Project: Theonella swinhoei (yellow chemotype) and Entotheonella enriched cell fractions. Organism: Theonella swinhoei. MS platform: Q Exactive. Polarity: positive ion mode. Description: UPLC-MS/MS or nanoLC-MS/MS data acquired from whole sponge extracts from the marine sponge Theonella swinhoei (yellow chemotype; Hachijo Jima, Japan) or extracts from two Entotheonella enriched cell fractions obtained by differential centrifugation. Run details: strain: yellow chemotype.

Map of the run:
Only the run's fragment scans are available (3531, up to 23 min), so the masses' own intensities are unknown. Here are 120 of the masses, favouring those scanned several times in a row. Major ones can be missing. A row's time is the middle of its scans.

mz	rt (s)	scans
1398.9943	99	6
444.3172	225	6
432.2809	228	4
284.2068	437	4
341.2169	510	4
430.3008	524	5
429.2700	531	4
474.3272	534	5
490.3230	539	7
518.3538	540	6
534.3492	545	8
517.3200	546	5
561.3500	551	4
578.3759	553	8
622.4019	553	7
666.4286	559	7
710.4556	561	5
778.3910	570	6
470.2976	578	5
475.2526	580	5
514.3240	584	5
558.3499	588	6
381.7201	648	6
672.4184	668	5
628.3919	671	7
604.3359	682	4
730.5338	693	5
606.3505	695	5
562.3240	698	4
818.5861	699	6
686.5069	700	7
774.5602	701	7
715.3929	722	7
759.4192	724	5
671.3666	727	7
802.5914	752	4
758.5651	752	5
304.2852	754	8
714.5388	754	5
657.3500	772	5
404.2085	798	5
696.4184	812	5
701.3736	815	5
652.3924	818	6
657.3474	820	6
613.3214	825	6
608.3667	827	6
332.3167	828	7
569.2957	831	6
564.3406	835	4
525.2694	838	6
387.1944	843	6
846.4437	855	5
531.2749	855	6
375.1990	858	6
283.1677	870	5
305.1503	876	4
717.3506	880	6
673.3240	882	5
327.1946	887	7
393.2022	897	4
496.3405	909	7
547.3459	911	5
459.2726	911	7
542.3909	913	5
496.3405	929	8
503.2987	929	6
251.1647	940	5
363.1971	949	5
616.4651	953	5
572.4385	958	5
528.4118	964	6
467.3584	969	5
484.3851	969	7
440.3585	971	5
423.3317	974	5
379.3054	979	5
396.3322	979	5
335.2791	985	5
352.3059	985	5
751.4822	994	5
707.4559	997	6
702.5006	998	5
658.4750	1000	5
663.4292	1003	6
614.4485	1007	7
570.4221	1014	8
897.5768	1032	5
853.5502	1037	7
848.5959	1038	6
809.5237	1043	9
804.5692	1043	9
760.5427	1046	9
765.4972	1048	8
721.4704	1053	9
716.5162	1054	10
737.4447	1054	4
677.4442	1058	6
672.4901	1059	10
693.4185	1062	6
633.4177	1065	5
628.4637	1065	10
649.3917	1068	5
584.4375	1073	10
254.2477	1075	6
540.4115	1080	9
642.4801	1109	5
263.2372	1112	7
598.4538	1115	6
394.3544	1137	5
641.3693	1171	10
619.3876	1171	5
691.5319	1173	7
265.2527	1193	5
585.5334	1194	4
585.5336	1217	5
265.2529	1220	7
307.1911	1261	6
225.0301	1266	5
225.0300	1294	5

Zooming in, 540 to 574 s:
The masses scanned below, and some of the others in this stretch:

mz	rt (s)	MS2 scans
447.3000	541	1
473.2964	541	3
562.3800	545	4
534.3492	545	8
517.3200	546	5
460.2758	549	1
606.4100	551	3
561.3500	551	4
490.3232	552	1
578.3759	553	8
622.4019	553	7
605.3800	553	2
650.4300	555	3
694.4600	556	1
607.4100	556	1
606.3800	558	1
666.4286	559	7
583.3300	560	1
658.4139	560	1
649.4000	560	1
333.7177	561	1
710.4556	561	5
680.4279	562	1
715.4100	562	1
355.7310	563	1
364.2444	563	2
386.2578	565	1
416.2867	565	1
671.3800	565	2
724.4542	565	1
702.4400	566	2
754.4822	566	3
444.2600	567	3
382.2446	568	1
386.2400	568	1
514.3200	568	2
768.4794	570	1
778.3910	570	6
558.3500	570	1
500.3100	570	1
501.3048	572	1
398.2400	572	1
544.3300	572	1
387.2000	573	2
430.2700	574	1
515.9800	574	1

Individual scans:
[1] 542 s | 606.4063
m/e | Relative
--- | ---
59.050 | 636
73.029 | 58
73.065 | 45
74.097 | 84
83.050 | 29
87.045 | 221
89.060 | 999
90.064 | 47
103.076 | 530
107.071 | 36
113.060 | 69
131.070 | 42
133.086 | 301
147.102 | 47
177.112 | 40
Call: Ion C27H60NO13+, likely [M+NH4]+ of C27H56O13; structure open. Likely class: Organooxygen compounds.
Peaks: 59.050 C3H7O+; 73.029 C3H5O2+; 73.065 C4H9O+; 87.045 C4H7O2+; 89.060 C4H9O2+; 103.076 C5H11O2+; 113.060 C6H9O2+; 131.070 C6H11O3+; 147.102 C7H15O3+; 177.112 C8H17O4+
Candidates for C27H56O13 [M+NH4]+, with the chance of each: CCOCCOCCOCCOCCOCCOCCOCCOCCOCCOCCOCCOCCOC 0.07; CCCOCCOCCOCCOCCOCCOCCOCCOCCOCCOCCOCCOCCO 0.05; other 0.88

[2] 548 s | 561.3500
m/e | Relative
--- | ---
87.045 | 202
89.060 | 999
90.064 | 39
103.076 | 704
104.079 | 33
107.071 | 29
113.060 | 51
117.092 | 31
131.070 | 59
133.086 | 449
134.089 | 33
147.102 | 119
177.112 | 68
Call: Tentatively COCCOCCOCCOCCOCCOCCOCCOCCOCCOCCOCCOCCO (C25H52O13, [M+H]+). Likely class: Organooxygen compounds.
Peaks: 87.045 C4H7O2+; 89.060 C4H9O2+; 103.076 C5H11O2+; 113.060 C6H9O2+; 131.070 C6H11O3+; 147.102 C7H15O3+; 177.112 C8H17O4+
Candidates for C25H52O13 [M+H]+, with the chance of each: COCCOCCOCCOCCOCCOCCOCCOCCOCCOCCOCCOCCO 0.64; other 0.36

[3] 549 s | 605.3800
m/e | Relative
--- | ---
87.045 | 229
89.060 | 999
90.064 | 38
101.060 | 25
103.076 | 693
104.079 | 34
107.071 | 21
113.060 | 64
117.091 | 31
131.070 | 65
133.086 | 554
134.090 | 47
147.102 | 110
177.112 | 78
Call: Best ion formula, uncertain: C33H53N2O8+.
Peaks: 87.045 C4H7O2+; 103.076 C5H11O2+; 113.060 C6H9O2+; 131.070 C6H11O3+; 147.102 C7H15O3+

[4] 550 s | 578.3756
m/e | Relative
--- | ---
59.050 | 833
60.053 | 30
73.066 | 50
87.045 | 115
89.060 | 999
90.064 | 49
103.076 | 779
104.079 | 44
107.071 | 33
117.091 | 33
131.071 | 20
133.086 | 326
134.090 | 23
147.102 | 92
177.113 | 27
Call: Comes out with scan 2, and together they fit one molecule, C25H52O13, as [M+H]+ there and [M+NH4]+ here. Likely COCCOCCOCCOCCOCCOCCOCCOCCOCCOCCOCCOCCO (C25H52O13, [M+NH4]+). Likely class: Organooxygen compounds.
Peaks: 59.050 C3H7O+; 73.066 C4H9O+; 87.045 C4H7O2+; 89.060 C4H9O2+; 103.076 C5H11O2+ from *CCOCCOC; 147.102 C7H15O3+ from *CCOCCOCCOC
Candidates for C25H52O13 [M+NH4]+, with the chance of each: COCCOCCOCCOCCOCCOCCOCCOCCOCCOCCOCCOCCO 0.73; other 0.27

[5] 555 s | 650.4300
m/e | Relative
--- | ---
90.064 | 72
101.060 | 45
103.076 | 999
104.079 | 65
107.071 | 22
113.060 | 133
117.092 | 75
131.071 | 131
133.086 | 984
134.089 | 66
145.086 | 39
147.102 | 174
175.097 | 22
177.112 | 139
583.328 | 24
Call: Ion C29H64NO14+, likely [M+NH4]+ of C29H60O14; structure open. Likely class: Organooxygen compounds.
Peaks: 101.060 C5H9O2+; 103.076 C5H11O2+; 113.060 C6H9O2+; 117.092 C6H13O2+; 131.071 C6H11O3+; 147.102 C7H15O3+; 177.112 C8H17O4+

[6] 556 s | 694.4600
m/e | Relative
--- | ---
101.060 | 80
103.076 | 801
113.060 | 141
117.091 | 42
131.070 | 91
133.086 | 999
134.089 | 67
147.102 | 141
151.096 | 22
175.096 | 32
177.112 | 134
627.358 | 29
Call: Ion C31H68NO15+, likely [M+NH4]+ of C31H64O15; structure open. Likely class: Organooxygen compounds. A better scan would help confirm this.
Peaks: 101.060 C5H9O2+; 103.076 C5H11O2+; 113.060 C6H9O2+; 117.091 C6H13O2+; 131.070 C6H11O3+; 147.102 C7H15O3+; 177.112 C8H17O4+

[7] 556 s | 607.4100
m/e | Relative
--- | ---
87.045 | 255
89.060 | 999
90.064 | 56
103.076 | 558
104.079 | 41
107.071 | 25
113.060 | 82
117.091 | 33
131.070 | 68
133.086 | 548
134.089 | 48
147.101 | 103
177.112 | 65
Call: Ion C27H60NO13+, likely [M+NH4]+ of C27H56O13; structure open. Likely class: Organooxygen compounds. The selected precursor is its M+1 isotope peak.

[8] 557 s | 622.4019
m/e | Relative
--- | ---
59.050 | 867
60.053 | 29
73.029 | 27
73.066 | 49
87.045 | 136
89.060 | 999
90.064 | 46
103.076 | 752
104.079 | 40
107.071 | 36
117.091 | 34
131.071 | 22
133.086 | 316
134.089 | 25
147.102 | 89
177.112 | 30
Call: Tentatively COCCOCCOCCOCCOCCOCCOCCOCCOCCOCCOCCOCCOCCO (C27H56O14, [M+NH4]+). Likely class: Organooxygen compounds.
Peaks: 59.050 C3H7O+; 73.066 C4H9O+; 87.045 C4H7O2+; 89.060 C4H9O2+; 103.076 C5H11O2+; 147.102 C7H15O3+
Candidates for C27H56O14 [M+NH4]+, with the chance of each: COCCOCCOCCOCCOCCOCCOCCOCCOCCOCCOCCOCCOCCO 0.65; other 0.35

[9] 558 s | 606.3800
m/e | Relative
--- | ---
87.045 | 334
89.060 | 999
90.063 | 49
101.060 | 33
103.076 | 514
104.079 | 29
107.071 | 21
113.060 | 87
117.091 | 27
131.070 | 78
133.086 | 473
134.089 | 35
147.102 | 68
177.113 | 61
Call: Low-mass fragments fit 103.076 C5H11O2+, 89.060 C4H9O2+, 87.045 C4H7O2+. Commonly read as 89.060 (polyethylene glycol unit), though other structures fit.

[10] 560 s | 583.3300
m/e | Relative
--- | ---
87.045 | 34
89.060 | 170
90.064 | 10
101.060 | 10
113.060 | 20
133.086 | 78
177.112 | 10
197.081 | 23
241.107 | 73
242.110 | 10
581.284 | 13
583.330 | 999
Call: Tentatively COCCOCCOCCOCCOCCOCCOCCOCCOCCOCCOCCOCCO (C25H52O13, [M+Na]+). Likely class: Organooxygen compounds. Another ion of the same compound would help confirm this.
Peaks: 87.045 C4H7O2+; 89.060 C4H9O2+; 101.060 C5H9O2+; 113.060 C6H9O2+; 177.112 C8H17O4+; 197.081 C10H13O4+; 583.330 C25H52NaO13+ precursor

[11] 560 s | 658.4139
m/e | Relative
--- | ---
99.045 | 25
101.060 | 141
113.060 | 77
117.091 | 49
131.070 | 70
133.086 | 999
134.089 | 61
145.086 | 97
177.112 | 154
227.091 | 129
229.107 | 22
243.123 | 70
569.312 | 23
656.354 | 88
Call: Candidate ion formulas, none certain: C34H60NO11+, score 0.08. Low-mass fragments fit 113.060 C6H9O2+, 101.060 C5H9O2+.

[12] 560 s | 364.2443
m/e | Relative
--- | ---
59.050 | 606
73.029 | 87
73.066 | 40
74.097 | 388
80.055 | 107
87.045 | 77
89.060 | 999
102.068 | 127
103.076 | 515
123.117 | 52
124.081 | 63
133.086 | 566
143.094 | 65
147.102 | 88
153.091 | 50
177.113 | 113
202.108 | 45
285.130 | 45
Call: Candidate ion formulas, none certain: C16H34N3O6+, score 0.28. Low-mass fragments fit 123.117 C9H15+, 103.076 C5H11O2+, 89.060 C4H9O2+, 87.045 C4H7O2+, 74.097 C4H12N+, 73.029 C3H5O2+, 59.050 C3H7O+. Commonly read as 89.060 (polyethylene glycol unit), though other structures fit.

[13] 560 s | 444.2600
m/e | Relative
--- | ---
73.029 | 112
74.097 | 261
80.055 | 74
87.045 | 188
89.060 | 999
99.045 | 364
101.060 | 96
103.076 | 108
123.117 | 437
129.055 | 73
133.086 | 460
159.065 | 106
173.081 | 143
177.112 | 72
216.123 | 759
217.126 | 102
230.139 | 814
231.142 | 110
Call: Best ion formula, uncertain: C22H38NO8+.
Peaks: 73.029 C3H5O2+; 74.097 C4H12N+; 87.045 C4H7O2+; 89.060 C4H9O2+; 99.045 C5H7O2+; 101.060 C5H9O2+; 103.076 C5H11O2+; 123.117 C9H15+; 129.055 C6H9O3+; 159.065 C7H11O4+; 173.081 C8H13O4+; 177.112 C8H17O4+; 216.123 C10H18NO4+; 230.139 C11H20NO4+
Candidates for C22H37NO8 [M+H]+, with the chance of each: CCOC(=O)CCC(=O)OCCN1C(C)(C)CC(OC(=O)CCC(=O)OC)CC1(C)C (in silico) 0.12; other 0.88

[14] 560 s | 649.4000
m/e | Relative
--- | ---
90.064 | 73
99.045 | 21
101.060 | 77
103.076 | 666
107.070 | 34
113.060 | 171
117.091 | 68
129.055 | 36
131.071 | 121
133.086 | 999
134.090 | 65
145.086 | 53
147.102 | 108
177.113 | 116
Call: Tentatively COCCOCCOCCOCCOCCOCCOCCOCCOCCOCCOCCOCCOCCOCCO (C29H60O15, [M+H]+).
Peaks: 101.060 C5H9O2+; 103.076 C5H11O2+; 113.060 C6H9O2+; 117.091 C6H13O2+; 131.071 C6H11O3+; 145.086 C7H13O3+; 147.102 C7H15O3+; 177.113 C8H17O4+
Candidates for C29H60O15 [M+H]+, with the chance of each: COCCOCCOCCOCCOCCOCCOCCOCCOCCOCCOCCOCCOCCOCCO 0.62; other 0.38

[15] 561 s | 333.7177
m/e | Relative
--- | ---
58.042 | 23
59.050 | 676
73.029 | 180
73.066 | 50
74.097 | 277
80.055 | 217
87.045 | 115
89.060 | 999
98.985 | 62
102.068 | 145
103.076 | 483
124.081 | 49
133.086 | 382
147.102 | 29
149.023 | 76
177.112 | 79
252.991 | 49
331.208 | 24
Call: Low-mass fragments fit 103.076 C5H11O2+, 89.060 C4H9O2+, 87.045 C4H7O2+, 74.097 C4H12N+, 73.066 C4H9O+, 73.029 C3H5O2+, 59.050 C3H7O+. Commonly read as 89.060 (polyethylene glycol unit), though other structures fit.

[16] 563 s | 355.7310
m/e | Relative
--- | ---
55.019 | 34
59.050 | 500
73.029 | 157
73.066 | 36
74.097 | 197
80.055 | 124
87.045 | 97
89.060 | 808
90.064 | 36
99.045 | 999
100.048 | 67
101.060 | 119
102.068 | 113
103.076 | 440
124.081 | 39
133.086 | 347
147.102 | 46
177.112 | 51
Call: Low-mass fragments fit 103.076 C5H11O2+, 101.060 C5H9O2+, 99.045 C5H7O2+, 89.060 C4H9O2+, 87.045 C4H7O2+, 74.097 C4H12N+, 73.029 C3H5O2+, 59.050 C3H7O+. Commonly read as 89.060 (polyethylene glycol unit), though other structures fit.

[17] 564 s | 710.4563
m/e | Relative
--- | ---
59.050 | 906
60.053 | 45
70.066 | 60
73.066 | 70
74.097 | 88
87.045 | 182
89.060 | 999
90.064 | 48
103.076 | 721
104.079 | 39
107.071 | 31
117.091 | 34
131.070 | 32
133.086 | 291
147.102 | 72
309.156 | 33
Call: Tentatively COCCOCCOCCOCCOCCOCCOCCOCCOCCOCCOCCOCCOCCOCCOCCO (C31H64O16, [M+NH4]+). Likely class: Organooxygen compounds.
Peaks: 59.050 C3H7O+; 73.066 C4H9O+; 87.045 C4H7O2+; 89.060 C4H9O2+; 103.076 C5H11O2+; 147.102 C7H15O3+
Candidates for C31H64O16 [M+NH4]+, with the chance of each: COCCOCCOCCOCCOCCOCCOCCOCCOCCOCCOCCOCCOCCOCCOCCO 0.53; other 0.47

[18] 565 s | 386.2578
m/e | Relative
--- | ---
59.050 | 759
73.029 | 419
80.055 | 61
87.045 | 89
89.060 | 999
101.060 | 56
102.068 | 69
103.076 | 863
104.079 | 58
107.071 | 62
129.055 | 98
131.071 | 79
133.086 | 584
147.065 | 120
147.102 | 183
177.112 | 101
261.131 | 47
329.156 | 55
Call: Low-mass fragments fit 107.071 C4H11O3+, 103.076 C5H11O2+, 101.060 C5H9O2+, 89.060 C4H9O2+, 87.045 C4H7O2+, 73.029 C3H5O2+, 59.050 C3H7O+. Commonly read as 89.060 (polyethylene glycol unit), though other structures fit.

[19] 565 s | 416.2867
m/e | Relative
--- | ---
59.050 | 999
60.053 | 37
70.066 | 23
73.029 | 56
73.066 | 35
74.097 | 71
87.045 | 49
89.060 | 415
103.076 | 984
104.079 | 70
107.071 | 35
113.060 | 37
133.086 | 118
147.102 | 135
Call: Low-mass fragments fit 103.076 C5H11O2+, 89.060 C4H9O2+, 74.097 C4H12N+, 73.029 C3H5O2+, 59.050 C3H7O+. Commonly read as 89.060 (polyethylene glycol unit), though other structures fit.

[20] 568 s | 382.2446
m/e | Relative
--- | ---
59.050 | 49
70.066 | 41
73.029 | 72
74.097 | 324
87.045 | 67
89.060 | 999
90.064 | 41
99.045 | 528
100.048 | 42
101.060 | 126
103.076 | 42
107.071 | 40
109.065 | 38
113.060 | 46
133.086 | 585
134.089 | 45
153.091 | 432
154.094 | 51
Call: Candidate ion formulas, none certain: C17H36NO8+, score 0.56. If C17H36NO8+: assigned ions: 153.091 C9H13O2+, 113.060 C6H9O2+, 103.076 C5H11O2+, 101.060 C5H9O2+, 99.045 C5H7O2+, 89.060 C4H9O2+, 87.045 C4H7O2+, 73.029 C3H5O2+, 59.050 C3H7O+.

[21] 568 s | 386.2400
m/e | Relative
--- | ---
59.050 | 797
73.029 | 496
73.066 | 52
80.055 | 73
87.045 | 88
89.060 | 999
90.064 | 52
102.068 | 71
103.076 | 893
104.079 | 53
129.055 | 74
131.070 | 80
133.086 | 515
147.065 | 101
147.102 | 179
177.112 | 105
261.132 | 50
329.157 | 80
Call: Tentatively COCCOCCOCCOCCOCCOCCOCCC(=O)O (C16H32O9, [M+NH4]+).
Peaks: 59.050 C3H7O+; 73.029 C3H5O2+; 73.066 C4H9O+; 87.045 C4H7O2+; 89.060 C4H9O2+; 103.076 C5H11O2+; 129.055 C6H9O3+; 131.070 C6H11O3+; 147.065 C6H11O4+; 147.102 C7H15O3+; 177.112 C8H17O4+
Candidates for C16H32O9 [M+NH4]+, with the chance of each: COCCOCCOCCOCCOCCOCCOCCC(=O)O 0.68; other 0.32

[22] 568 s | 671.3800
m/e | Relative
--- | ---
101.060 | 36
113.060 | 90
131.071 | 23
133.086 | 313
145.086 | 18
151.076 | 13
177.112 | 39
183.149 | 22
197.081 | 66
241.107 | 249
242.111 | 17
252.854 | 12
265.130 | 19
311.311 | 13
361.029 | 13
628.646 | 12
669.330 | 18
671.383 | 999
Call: Elutes with scan 14, and together they fit one molecule, C29H60O15, as [M+H]+ there and [M+Na]+ here. The ion is then C29H60NaO15+.
Peaks: 101.060 C5H9O2+; 113.060 C6H9O2+; 131.071 C6H11O3+; 145.086 C7H13O3+; 151.076 C9H11O2+; 177.112 C8H17O4+; 197.081 C10H13O4+; 241.107 C12H17O5+; 265.130 C11H21O7+; 671.383 C29H60NaO15+ precursor

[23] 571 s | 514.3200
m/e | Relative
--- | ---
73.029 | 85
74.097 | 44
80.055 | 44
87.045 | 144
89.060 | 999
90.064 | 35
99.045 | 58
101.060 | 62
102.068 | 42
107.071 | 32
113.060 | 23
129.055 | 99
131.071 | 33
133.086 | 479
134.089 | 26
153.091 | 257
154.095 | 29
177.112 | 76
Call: Candidate ion formulas, none certain: C27H48NO6S+, score 0.76; C23H48NO11+, score 0.08. Top candidate: [M+H]+ of C27H47NO6S. If C27H48NO6S+: fragment formulas: 153.091 C9H13O2+, 129.055 C6H9O3+, 101.060 C5H9O2+, 99.045 C5H7O2+, 87.045 C4H7O2+, 74.097 C4H12N+, 73.029 C3H5O2+.

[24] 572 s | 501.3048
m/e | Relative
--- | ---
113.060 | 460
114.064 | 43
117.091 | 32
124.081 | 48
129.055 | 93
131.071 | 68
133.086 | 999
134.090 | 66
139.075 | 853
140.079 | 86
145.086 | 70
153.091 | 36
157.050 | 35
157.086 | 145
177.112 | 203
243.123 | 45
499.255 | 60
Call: Best ion formula, uncertain: C26H45O9+.
Peaks: 113.060 C6H9O2+; 129.055 C6H9O3+; 131.071 C6H11O3+; 139.075 C8H11O2+; 145.086 C7H13O3+; 157.086 C8H13O3+; 177.112 C8H17O4+; 243.123 C12H19O5+

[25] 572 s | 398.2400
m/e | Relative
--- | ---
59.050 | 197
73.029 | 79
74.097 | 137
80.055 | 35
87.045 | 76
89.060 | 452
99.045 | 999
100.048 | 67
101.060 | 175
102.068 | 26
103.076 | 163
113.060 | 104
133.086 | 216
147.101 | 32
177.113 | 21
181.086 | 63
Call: Candidate ion formulas, none certain: C18H40NO4S2+, score 0.31. Low-mass fragments fit 103.076 C5H11O2+, 101.060 C5H9O2+, 99.045 C5H7O2+, 89.060 C4H9O2+, 87.045 C4H7O2+, 74.097 C4H12N+, 73.029 C3H5O2+, 59.050 C3H7O+. Commonly read as 89.060 (polyethylene glycol unit), though other structures fit.

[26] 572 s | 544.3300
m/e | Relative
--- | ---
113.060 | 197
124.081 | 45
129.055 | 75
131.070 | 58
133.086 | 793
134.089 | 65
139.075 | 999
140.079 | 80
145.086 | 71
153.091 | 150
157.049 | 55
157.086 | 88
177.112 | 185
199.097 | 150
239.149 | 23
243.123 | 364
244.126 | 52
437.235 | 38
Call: Candidate ion formulas, none certain: C28H50NO7S+, score 0.46; C31H46NO7+, score 0.09.

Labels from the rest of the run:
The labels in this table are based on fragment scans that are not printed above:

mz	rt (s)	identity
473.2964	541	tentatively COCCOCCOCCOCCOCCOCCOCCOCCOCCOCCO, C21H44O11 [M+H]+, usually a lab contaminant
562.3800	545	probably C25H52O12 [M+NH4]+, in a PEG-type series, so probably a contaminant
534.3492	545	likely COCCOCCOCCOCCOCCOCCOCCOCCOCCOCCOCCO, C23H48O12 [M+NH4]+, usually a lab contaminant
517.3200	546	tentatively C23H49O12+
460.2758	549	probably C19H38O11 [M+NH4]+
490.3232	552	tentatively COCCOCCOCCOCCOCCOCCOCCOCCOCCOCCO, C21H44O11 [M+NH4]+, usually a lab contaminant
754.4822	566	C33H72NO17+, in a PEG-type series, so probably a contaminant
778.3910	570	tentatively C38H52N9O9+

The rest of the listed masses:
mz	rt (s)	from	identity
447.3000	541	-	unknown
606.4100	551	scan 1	probably C27H56O13 [M+NH4]+
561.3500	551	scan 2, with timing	probably [M+H]+ of the molecule that gives 578.3759 (likely COCCOCCOCCOCCOCCOCCOCCOCCOCCOCCOCCOCCO), usually a lab contaminant
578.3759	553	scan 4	likely COCCOCCOCCOCCOCCOCCOCCOCCOCCOCCOCCOCCO, C25H52O13 [M+NH4]+, usually a lab contaminant
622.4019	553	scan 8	tentatively COCCOCCOCCOCCOCCOCCOCCOCCOCCOCCOCCOCCOCCO, C27H56O14 [M+NH4]+, usually a lab contaminant
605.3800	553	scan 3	tentatively C33H53N2O8+
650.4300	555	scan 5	probably C29H60O14 [M+NH4]+
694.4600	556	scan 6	probably C31H64O15 [M+NH4]+
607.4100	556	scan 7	perhaps an isotope peak of C27H60NO13+
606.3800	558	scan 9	unknown
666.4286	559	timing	probably [M+NH4]+ of the molecule that gives 649.4000 (tentatively COCCOCCOCCOCCOCCOCCOCCOCCOCCOCCOCCOCCOCCOCCO), usually a lab contaminant
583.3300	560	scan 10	tentatively COCCOCCOCCOCCOCCOCCOCCOCCOCCOCCOCCOCCO, C25H52O13 [M+Na]+, usually a lab contaminant
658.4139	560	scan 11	unknown
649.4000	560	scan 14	tentatively COCCOCCOCCOCCOCCOCCOCCOCCOCCOCCOCCOCCOCCOCCO, C29H60O15 [M+H]+, usually a lab contaminant
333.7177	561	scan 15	unknown
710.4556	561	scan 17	tentatively COCCOCCOCCOCCOCCOCCOCCOCCOCCOCCOCCOCCOCCOCCOCCO, C31H64O16 [M+NH4]+, usually a lab contaminant
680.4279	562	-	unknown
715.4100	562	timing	probably [M+Na]+ of the molecule that gives 710.4556 (C31H64O16), usually a lab contaminant
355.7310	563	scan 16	unknown
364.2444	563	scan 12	unknown
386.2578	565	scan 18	unknown
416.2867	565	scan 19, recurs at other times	unknown (perhaps background, or a peak's tail)
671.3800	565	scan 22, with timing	probably [M+Na]+ of the molecule that gives 649.4000 (tentatively COCCOCCOCCOCCOCCOCCOCCOCCOCCOCCOCCOCCOCCOCCO), usually a lab contaminant
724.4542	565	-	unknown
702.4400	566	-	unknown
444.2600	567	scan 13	tentatively C22H38NO8+
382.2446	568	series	likely an ethoxylated polymer, in a series 44.026 Da apart in neutral mass
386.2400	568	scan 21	tentatively COCCOCCOCCOCCOCCOCCOCCC(=O)O, C16H32O9 [M+NH4]+, usually a lab contaminant
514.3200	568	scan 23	unknown
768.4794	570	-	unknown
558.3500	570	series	likely an ethoxylated polymer, in a series 44.026 Da apart in neutral mass
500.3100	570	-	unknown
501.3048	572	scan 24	tentatively C26H45O9+
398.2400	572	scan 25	unknown
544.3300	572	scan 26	unknown
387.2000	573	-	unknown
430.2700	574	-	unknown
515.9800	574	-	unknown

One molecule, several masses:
- At 553 s, 2 masses probably come from one molecule, likely COCCOCCOCCOCCOCCOCCOCCOCCOCCOCCOCCOCCO (C25H52O13), usually a lab contaminant: 578.3759 [M+NH4]+ and 561.3500 [M+H]+.
- At 560 s, 3 masses probably come from one molecule, tentatively COCCOCCOCCOCCOCCOCCOCCOCCOCCOCCOCCOCCOCCOCCO (C29H60O15), usually a lab contaminant: 649.4000 [M+H]+, 671.3800 [M+Na]+ and 666.4286 [M+NH4]+.
- At 561 s, 2 masses probably come from one molecule, tentatively COCCOCCOCCOCCOCCOCCOCCOCCOCCOCCOCCOCCOCCOCCOCCO (C31H64O16), usually a lab contaminant: 710.4556 [M+NH4]+ and 715.4100 [M+Na]+.